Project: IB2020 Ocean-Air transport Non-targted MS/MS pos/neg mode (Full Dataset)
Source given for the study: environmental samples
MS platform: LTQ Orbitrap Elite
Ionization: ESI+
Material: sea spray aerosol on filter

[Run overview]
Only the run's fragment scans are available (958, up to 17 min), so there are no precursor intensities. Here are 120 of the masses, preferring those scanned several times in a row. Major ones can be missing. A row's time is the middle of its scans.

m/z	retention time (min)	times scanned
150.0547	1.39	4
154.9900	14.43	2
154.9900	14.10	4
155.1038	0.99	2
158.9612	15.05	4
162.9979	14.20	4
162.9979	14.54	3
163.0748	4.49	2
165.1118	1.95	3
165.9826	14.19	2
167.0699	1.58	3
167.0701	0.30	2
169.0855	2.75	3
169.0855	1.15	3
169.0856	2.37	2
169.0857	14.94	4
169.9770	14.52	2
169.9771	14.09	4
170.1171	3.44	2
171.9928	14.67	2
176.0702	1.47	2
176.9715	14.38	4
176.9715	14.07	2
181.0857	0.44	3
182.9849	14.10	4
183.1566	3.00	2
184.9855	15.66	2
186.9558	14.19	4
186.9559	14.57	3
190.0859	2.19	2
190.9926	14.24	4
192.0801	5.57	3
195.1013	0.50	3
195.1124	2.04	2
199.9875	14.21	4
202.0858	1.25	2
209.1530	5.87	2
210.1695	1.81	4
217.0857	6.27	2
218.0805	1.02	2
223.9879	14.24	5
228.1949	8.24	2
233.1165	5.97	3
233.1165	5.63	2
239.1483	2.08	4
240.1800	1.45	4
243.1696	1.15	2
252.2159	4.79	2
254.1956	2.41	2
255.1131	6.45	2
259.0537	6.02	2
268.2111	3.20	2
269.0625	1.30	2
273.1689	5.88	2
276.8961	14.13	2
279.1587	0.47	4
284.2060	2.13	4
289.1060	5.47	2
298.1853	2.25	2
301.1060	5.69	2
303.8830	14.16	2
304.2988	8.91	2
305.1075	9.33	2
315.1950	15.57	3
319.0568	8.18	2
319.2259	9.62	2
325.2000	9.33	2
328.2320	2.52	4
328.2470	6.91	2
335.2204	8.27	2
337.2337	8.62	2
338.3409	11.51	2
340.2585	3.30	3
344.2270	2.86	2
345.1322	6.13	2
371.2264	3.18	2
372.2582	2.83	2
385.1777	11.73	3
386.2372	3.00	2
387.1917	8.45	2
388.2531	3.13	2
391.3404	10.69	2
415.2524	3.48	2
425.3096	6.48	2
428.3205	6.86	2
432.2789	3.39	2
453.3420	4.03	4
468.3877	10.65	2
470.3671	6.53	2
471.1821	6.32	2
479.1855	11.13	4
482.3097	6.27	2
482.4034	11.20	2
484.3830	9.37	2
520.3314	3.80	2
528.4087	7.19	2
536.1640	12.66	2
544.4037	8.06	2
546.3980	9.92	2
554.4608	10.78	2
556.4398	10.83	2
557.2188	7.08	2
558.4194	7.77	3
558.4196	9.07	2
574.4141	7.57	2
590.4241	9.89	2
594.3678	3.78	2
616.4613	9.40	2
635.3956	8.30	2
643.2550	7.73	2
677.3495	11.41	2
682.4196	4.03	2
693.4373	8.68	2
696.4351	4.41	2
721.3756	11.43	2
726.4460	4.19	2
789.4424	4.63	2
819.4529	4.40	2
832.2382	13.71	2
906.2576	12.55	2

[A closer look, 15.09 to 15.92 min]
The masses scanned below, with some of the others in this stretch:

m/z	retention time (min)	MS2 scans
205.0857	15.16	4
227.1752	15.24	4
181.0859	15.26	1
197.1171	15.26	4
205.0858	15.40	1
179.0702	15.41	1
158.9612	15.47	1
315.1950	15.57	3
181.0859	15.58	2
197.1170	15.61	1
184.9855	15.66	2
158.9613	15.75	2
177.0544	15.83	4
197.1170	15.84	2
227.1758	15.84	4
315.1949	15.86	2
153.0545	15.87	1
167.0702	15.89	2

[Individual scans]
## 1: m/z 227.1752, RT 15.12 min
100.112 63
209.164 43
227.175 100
Tentatively 1,8-diazacyclotetradecane-2,7-dione, O=C1CCCCC(=O)NCCCCCCN1 (C12H22N2O2, [M+H]+).
Possible structures for C12H22N2O2 [M+H]+ (probability):
- 1,8-diazacyclotetradecane-2,7-dione, O=C1CCCCC(=O)NCCCCCCN1 (0.64)
- something else (0.36)
Annotated peaks:
- 100.112: C6H14N+
- 209.164: C12H21N2O+ (H2O lost)
- 227.175: C12H23N2O2+ (precursor)

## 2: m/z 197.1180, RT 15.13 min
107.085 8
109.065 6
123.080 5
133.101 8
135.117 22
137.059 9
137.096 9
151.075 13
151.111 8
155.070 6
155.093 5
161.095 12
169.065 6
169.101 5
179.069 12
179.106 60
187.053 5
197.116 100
Losses from the precursor: C2H4O2 to 137.096. Fragments with one fitting formula: 155.070 C8H11O3+, 151.111 C10H15O+, 137.096 C9H13O+, 135.117 C10H15+, 133.101 C10H13+, 123.080 C8H11O+, 109.065 C7H9O+, 107.085 C8H11+.

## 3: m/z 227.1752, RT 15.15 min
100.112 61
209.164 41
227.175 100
Tentatively 1,8-diazacyclotetradecane-2,7-dione, O=C1CCCCC(=O)NCCCCCCN1 (C12H22N2O2, [M+H]+).
Possible structures for C12H22N2O2 [M+H]+ (probability):
- 1,8-diazacyclotetradecane-2,7-dione, O=C1CCCCC(=O)NCCCCCCN1 (0.64)
- something else (0.36)
Annotated peaks:
- 100.112: C6H14N+
- 209.164: C12H21N2O+ (H2O lost)
- 227.175: C12H23N2O2+ (precursor)

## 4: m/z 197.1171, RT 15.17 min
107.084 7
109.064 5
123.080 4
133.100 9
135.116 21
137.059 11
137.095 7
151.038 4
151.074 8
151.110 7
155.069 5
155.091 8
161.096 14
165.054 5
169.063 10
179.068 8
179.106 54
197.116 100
Ion C11H17O3+, likely [M+H]+ of C11H16O3; structure open. This scan alone may not settle the call.
Possible structures for C11H16O3 [M+H]+ (probability):
- Loliolide, CC1(C)CC(O)CC2(C)OC(=O)C=C12 (0.44)
- something else (0.56)
Annotated peaks:
- 107.084: C8H11+ (C3H6O3 lost)
- 109.064: C7H9O+ (C4H8O2 lost)
- 123.080: C8H11O+ (C3H6O2 lost)
- 133.100: C10H13+ (CH2O2 + H2O lost)
- 135.116: C10H15+ (CH2O3 lost)
- 137.059: C8H9O2+ (C3H8O lost)
- 137.095: C9H13O+ (C2H4O2 lost)
- 151.074: C9H11O2+ (C2H6O lost)
- 151.110: C10H15O+ (CH2O2 lost)
- 155.069: C8H11O3+ (C3H6 lost)
- 161.096: C11H13O+ (2 H2O lost)
- 179.106: C11H15O2+ (H2O lost)
- 197.116: C11H17O3+ (precursor)

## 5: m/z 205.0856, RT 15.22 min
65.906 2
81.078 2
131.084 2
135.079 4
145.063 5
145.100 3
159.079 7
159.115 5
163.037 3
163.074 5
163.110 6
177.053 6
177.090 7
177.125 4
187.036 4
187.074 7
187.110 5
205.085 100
Composition C12H13O3+; not identified further. This scan alone may not settle the call.

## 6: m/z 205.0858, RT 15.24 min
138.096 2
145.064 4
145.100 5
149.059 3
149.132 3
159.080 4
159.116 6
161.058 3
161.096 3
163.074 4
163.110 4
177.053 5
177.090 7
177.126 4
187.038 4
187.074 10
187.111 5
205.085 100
Tentative composition C12H13O3+.
Annotated peaks:
- 145.064: C10H9O+ (C2H4O2 lost)
- 149.059: C9H9O2+ (C3H4O lost)
- 159.080: C11H11O+ (CH2O2 lost)
- 161.058: C10H9O2+ (C2H4O lost)
- 161.096: C11H13O+ (CO2 lost)
- 163.074: C10H11O2+ (C2H2O lost)
- 177.053: C10H9O3+ (C2H4 lost)
- 177.090: C11H13O2+ (CO lost)
- 187.074: C12H11O2+ (H2O lost)
- 205.085: C12H13O3+ (precursor)

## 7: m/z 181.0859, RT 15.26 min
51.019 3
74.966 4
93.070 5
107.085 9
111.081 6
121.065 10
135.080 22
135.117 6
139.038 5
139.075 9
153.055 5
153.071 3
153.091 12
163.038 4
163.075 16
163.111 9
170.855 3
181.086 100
Ion C10H13O3+, likely [M+H]+ of C10H12O3; structure open.
Annotated peaks:
- 93.070: C7H9+ (C3H4O3 lost)
- 107.085: C8H11+ (C2H2O3 lost)
- 111.081: C7H11O+ (C3H2O2 lost)
- 121.065: C8H9O+ (C2H4O2 lost)
- 135.080: C9H11O+ (CH2O2 lost)
- 139.038: C7H7O3+ (C3H6 lost)
- 139.075: C8H11O2+ (C2H2O lost)
- 153.055: C8H9O3+ (C2H4 lost)
- 153.091: C9H13O2+ (CO lost)
- 163.075: C10H11O2+ (H2O lost)
- 181.086: C10H13O3+ (precursor)

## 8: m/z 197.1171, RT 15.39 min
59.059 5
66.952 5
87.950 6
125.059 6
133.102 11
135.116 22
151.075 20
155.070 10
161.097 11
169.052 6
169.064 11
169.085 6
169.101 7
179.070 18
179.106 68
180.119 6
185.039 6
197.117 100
Tentatively Loliolide, CC1(C)CC(O)CC2(C)OC(=O)C=C12 (C11H16O3, [M+H]+). This scan alone may not settle the call.
Possible structures for C11H16O3 [M+H]+ (probability):
- Loliolide, CC1(C)CC(O)CC2(C)OC(=O)C=C12 (0.63)
- something else (0.37)
Annotated peaks:
- 125.059: C7H9O2+ (C4H8O lost)
- 135.116: C10H15+ (CH2O3 lost)
- 151.075: C9H11O2+ (C2H6O lost)
- 155.070: C8H11O3+ (C3H6 lost)
- 169.085: C9H13O3+ (C2H4 lost)
- 179.106: C11H15O2+ (H2O lost)
- 197.117: C11H17O3+ (precursor)

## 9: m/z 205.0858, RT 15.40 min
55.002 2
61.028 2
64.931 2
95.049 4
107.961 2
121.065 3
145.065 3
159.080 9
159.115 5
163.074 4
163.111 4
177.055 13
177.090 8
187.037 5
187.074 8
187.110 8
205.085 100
Tentative composition C12H13O3+. This scan alone may not settle the call.
Annotated peaks:
- 61.028: C2H5O2+
- 95.049: C6H7O+
- 121.065: C8H9O+ (C4H4O2 lost)
- 145.065: C10H9O+ (C2H4O2 lost)
- 159.080: C11H11O+ (CH2O2 lost)
- 163.074: C10H11O2+ (C2H2O lost)
- 177.055: C10H9O3+ (C2H4 lost)
- 177.090: C11H13O2+ (CO lost)
- 205.085: C12H13O3+ (precursor)

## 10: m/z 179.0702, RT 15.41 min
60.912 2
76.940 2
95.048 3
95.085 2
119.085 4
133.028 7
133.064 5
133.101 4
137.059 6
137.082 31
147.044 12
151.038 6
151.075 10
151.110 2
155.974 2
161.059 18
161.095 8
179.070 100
Composition C10H11O3+; not identified further.
Possible structures for C10H10O3 [M+H]+ (probability):
- Coniferyl aldehyde, COc1cc(C=CC=O)ccc1O (0.13)
- 4-methyl-2H-chromene-7,8-diol, CC1=CCOc2c1ccc(O)c2O (0.03)
- something else (0.84)
Annotated peaks:
- 95.048: C6H7O+ (C4H4O2 lost)
- 95.085: C7H11+ (C3O3 lost)
- 133.028: C8H5O2+ (C2H6O lost)
- 133.064: C9H9O+ (CH2O2 lost)
- 137.059: C8H9O2+ (C2H2O lost)
- 147.044: C9H7O2+ (CH4O lost)
- 151.038: C8H7O3+ (C2H4 lost)
- 151.075: C9H11O2+ (CO lost)
- 161.059: C10H9O2+ (H2O lost)
- 179.070: C10H11O3+ (precursor)

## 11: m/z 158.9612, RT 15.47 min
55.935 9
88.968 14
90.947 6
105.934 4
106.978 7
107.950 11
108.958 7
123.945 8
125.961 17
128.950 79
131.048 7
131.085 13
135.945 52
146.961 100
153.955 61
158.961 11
Reads as inorganic or metal-containing ion.

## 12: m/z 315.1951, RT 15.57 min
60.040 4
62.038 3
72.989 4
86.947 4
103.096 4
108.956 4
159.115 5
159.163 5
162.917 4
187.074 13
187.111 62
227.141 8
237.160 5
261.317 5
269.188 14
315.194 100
Tentatively CC(C)c1ccc2c(c1)C(=O)CC1C(C)(C(=O)O)CCCC21C (C20H26O3, [M+H]+). This scan alone may not settle the call.
Possible structures for C20H26O3 [M+H]+ (probability):
- CC(C)c1ccc2c(c1)C(=O)CC1C(C)(C(=O)O)CCCC21C (0.57)
- CC(C)c1ccc2c(c1)CC(=O)C1C(C)(C(=O)O)CCCC21C (0.04)
- CC(C)c1ccc2c(c1)C(=O)CC1C(C)(OC=O)CCCC21C (0.03)
- something else (0.36)
Annotated peaks:
- 159.115: C12H15+
- 187.074: C12H11O2+
- 187.111: C13H15O+
- 269.188: C19H25O+ (CH2O2 lost)
- 315.194: C20H27O3+ (precursor)

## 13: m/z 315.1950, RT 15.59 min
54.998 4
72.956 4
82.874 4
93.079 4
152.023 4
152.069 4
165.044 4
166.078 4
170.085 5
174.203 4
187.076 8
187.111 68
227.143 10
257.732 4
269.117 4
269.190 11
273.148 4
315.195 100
Tentatively CC(C)c1ccc2c(c1)C(=O)CC1C(C)(C(=O)O)CCCC21C (C20H26O3, [M+H]+). Class: Prenol lipids. This scan alone may not settle the call.
Possible structures for C20H26O3 [M+H]+ (probability):
- CC(C)c1ccc2c(c1)C(=O)CC1C(C)(C(=O)O)CCCC21C (0.64)
- CC(C)c1ccc2c(c1)CC(=O)C1C(C)(C(=O)O)CCCC21C (0.05)
- CC(C)c1ccc2c(c1)C(=O)CC1C(C)(OC=O)CCCC21C (0.03)
- CC(C)c1ccc2c(c1)C(=O)CC1(C)C(C(=O)O)CCCC21C (0.03)
- something else (0.25)
Annotated peaks:
- 187.111: C13H15O+
- 227.143: C16H19O+ (C4H8O2 lost)
- 273.148: C17H21O3+ (C3H6 lost)
- 315.195: C20H27O3+ (precursor)

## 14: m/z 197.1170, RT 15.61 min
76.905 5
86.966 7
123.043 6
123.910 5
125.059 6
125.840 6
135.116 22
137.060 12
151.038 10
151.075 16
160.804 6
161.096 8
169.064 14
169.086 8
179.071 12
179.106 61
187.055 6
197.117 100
Ion C11H17O3+, likely [M+H]+ of C11H16O3; structure open.
Possible structures for C11H16O3 [M+H]+ (probability):
- Loliolide, CC1(C)CC(O)CC2(C)OC(=O)C=C12 (0.43)
- something else (0.57)
Annotated peaks:
- 123.043: C7H7O2+ (C4H10O lost)
- 125.059: C7H9O2+ (C4H8O lost)
- 135.116: C10H15+ (CH2O3 lost)
- 137.060: C8H9O2+ (C3H8O lost)
- 151.075: C9H11O2+ (C2H6O lost)
- 161.096: C11H13O+ (2 H2O lost)
- 169.086: C9H13O3+ (C2H4 lost)
- 179.106: C11H15O2+ (H2O lost)
- 197.117: C11H17O3+ (precursor)

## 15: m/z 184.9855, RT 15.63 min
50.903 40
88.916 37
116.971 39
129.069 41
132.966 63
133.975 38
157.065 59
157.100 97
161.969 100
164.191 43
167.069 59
Reads as inorganic or metal-containing ion. This scan alone may not settle the call.

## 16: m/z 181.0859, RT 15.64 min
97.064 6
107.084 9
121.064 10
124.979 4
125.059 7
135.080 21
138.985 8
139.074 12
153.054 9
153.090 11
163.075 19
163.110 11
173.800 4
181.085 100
Ion C10H13O3+, likely [M+H]+ of C10H12O3; structure open.
Annotated peaks:
- 97.064: C6H9O+ (C4H4O2 lost)
- 107.084: C8H11+ (C2H2O3 lost)
- 121.064: C8H9O+ (C2H4O2 lost)
- 125.059: C7H9O2+ (C3H4O lost)
- 135.080: C9H11O+ (CH2O2 lost)
- 139.074: C8H11O2+ (C2H2O lost)
- 153.054: C8H9O3+ (C2H4 lost)
- 153.090: C9H13O2+ (CO lost)
- 163.075: C10H11O2+ (H2O lost)
- 181.085: C10H13O3+ (precursor)

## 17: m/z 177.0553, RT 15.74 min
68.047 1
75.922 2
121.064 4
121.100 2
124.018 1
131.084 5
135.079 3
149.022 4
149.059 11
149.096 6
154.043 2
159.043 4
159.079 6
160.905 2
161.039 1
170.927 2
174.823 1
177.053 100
No annotation.

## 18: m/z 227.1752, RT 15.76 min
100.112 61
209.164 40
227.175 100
Tentatively 1,8-diazacyclotetradecane-2,7-dione, O=C1CCCCC(=O)NCCCCCCN1 (C12H22N2O2, [M+H]+).
Possible structures for C12H22N2O2 [M+H]+ (probability):
- 1,8-diazacyclotetradecane-2,7-dione, O=C1CCCCC(=O)NCCCCCCN1 (0.65)
- something else (0.35)
Annotated peaks:
- 100.112: C6H14N+
- 209.164: C12H21N2O+ (H2O lost)
- 227.175: C12H23N2O2+ (precursor)

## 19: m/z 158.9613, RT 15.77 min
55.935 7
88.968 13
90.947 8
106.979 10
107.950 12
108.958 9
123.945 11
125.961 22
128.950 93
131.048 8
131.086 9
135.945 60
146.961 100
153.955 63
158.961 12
Reads as salt cluster ion.

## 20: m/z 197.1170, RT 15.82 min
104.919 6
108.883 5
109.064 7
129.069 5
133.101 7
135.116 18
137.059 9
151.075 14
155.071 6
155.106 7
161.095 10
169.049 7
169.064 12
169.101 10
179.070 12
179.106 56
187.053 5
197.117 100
[M+H]+ of C11H16O3; probably Loliolide, CC1(C)CC(O)CC2(C)OC(=O)C=C12 or a near isomer.
Possible structures for C11H16O3 [M+H]+ (probability):
- Loliolide, CC1(C)CC(O)CC2(C)OC(=O)C=C12 (0.42)
- something else (0.58)
Annotated peaks:
- 109.064: C7H9O+ (C4H8O2 lost)
- 129.069: C10H9+
- 133.101: C10H13+ (CH2O2 + H2O lost)
- 135.116: C10H15+ (CH2O3 lost)
- 137.059: C8H9O2+ (C3H8O lost)
- 151.075: C9H11O2+ (C2H6O lost)
- 155.071: C8H11O3+ (C3H6 lost)
- 155.106: C9H15O2+ (C2H2O lost)
- 161.095: C11H13O+ (2 H2O lost)
- 179.106: C11H15O2+ (H2O lost)
- 197.117: C11H17O3+ (precursor)

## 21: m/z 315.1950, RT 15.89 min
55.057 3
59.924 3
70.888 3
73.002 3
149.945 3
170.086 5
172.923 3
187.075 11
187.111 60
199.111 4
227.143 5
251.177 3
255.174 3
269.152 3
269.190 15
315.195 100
Tentatively CC(C)c1ccc2c(c1)C(=O)CC1C(C)(C(=O)O)CCCC21C (C20H26O3, [M+H]+). Class: Prenol lipids.
Possible structures for C20H26O3 [M+H]+ (probability):
- CC(C)c1ccc2c(c1)C(=O)CC1C(C)(C(=O)O)CCCC21C (0.57)
- CC(C)c1ccc2c(c1)C(=O)CC1C(C)(OC=O)CCCC21C (0.09)
- CC(C)c1cc2c(cc1O)C1(C)CCCC3(C)C(=O)OC(C2)C31 (0.05)
- CC(C)c1ccc2c(c1)C(=O)CC1(C)C(C(=O)O)CCCC21C (0.04)
- something else (0.25)
Annotated peaks:
- 187.075: C12H11O2+
- 187.111: C13H15O+
- 199.111: C14H15O+
- 227.143: C16H19O+ (C4H8O2 lost)
- 255.174: C18H23O+ (C2H4O2 lost)
- 269.152: C18H21O2+ (C2H6O lost)
- 315.195: C20H27O3+ (precursor)

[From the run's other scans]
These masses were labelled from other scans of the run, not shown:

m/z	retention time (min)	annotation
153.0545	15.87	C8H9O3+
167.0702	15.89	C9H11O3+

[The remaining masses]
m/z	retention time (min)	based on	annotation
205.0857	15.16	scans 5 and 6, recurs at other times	probably C12H13O3+ (perhaps background, or a peak's tail)
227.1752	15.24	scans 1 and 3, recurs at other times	tentatively 1,8-diazacyclotetradecane-2,7-dione, C12H22N2O2 [M+H]+, usually a lab contaminant (perhaps background, or a peak's tail)
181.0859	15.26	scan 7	probably C10H12O3 [M+H]+
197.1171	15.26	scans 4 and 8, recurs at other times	tentatively Loliolide, C11H16O3 [M+H]+ (perhaps background, or a peak's tail)
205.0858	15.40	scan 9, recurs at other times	tentatively C12H13O3+ (perhaps background, or a peak's tail)
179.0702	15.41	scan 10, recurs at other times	C10H11O3+ (perhaps background, or a peak's tail)
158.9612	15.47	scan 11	probably an inorganic or metal-containing ion
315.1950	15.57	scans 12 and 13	tentatively CC(C)c1ccc2c(c1)C(=O)CC1C(C)(C(=O)O)CCCC21C, C20H26O3 [M+H]+
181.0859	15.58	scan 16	probably C10H12O3 [M+H]+
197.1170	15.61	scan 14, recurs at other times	probably C11H16O3 [M+H]+ (perhaps background, or a peak's tail)
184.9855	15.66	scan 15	probably an inorganic or metal-containing ion
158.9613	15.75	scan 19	probably a salt cluster ion
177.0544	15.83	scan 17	unknown
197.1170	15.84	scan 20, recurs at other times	likely Loliolide or an isomer, C11H16O3 [M+H]+ (perhaps background, or a peak's tail)
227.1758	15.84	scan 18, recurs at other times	tentatively 1,8-diazacyclotetradecane-2,7-dione, C12H22N2O2 [M+H]+, usually a lab contaminant (perhaps background, or a peak's tail)
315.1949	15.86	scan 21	tentatively CC(C)c1ccc2c(c1)C(=O)CC1C(C)(C(=O)O)CCCC21C, C20H26O3 [M+H]+